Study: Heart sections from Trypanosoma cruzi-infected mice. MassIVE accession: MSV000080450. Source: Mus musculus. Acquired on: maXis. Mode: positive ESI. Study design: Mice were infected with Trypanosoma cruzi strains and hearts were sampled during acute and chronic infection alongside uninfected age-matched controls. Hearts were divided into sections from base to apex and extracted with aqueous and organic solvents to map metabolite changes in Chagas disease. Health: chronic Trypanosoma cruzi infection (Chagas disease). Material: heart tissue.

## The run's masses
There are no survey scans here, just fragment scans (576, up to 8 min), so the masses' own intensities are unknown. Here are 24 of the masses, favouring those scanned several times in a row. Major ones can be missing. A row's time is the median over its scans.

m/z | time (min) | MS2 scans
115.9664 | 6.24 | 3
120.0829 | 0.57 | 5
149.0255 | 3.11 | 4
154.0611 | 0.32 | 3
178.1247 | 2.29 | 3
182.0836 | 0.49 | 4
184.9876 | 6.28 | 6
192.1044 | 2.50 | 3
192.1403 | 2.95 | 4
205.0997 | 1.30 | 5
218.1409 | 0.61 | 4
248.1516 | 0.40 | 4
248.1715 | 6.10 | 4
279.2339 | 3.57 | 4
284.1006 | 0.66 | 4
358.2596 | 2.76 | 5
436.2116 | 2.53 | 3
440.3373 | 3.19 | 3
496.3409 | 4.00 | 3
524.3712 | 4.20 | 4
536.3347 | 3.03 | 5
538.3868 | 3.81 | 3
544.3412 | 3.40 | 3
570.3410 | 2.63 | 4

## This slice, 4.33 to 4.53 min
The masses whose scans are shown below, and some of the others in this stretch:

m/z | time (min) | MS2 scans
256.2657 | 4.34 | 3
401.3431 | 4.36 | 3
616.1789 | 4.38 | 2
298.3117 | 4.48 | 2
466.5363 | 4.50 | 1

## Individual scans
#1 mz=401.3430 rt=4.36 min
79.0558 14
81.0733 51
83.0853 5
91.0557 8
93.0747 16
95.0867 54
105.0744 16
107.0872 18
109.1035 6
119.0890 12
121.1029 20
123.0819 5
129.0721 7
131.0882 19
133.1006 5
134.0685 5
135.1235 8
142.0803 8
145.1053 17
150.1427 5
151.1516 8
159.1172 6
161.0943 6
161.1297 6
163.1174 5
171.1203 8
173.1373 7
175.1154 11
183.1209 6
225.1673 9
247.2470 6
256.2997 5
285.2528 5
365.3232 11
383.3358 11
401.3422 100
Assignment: Ion formula C27H45O2+; adduct and structure open.

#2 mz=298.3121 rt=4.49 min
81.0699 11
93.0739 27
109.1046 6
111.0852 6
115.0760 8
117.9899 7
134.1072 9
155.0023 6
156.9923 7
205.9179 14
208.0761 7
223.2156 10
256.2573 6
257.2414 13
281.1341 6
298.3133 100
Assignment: Ion formula probably C19H40NO+. This scan alone may not settle the call.

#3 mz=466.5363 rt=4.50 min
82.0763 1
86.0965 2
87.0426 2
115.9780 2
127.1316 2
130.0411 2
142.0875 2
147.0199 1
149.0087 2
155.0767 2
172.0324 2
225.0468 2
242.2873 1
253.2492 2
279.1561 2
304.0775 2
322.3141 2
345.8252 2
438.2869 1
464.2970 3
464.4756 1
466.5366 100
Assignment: Ion formula probably C32H68N+. This scan alone may not settle the call.

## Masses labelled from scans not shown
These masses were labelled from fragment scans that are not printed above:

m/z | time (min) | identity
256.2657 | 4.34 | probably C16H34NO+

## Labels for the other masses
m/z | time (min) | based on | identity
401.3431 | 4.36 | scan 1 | probably C27H45O2+
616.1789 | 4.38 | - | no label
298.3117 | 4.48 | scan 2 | tentatively C19H40NO+
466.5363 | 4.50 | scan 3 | tentatively C32H68N+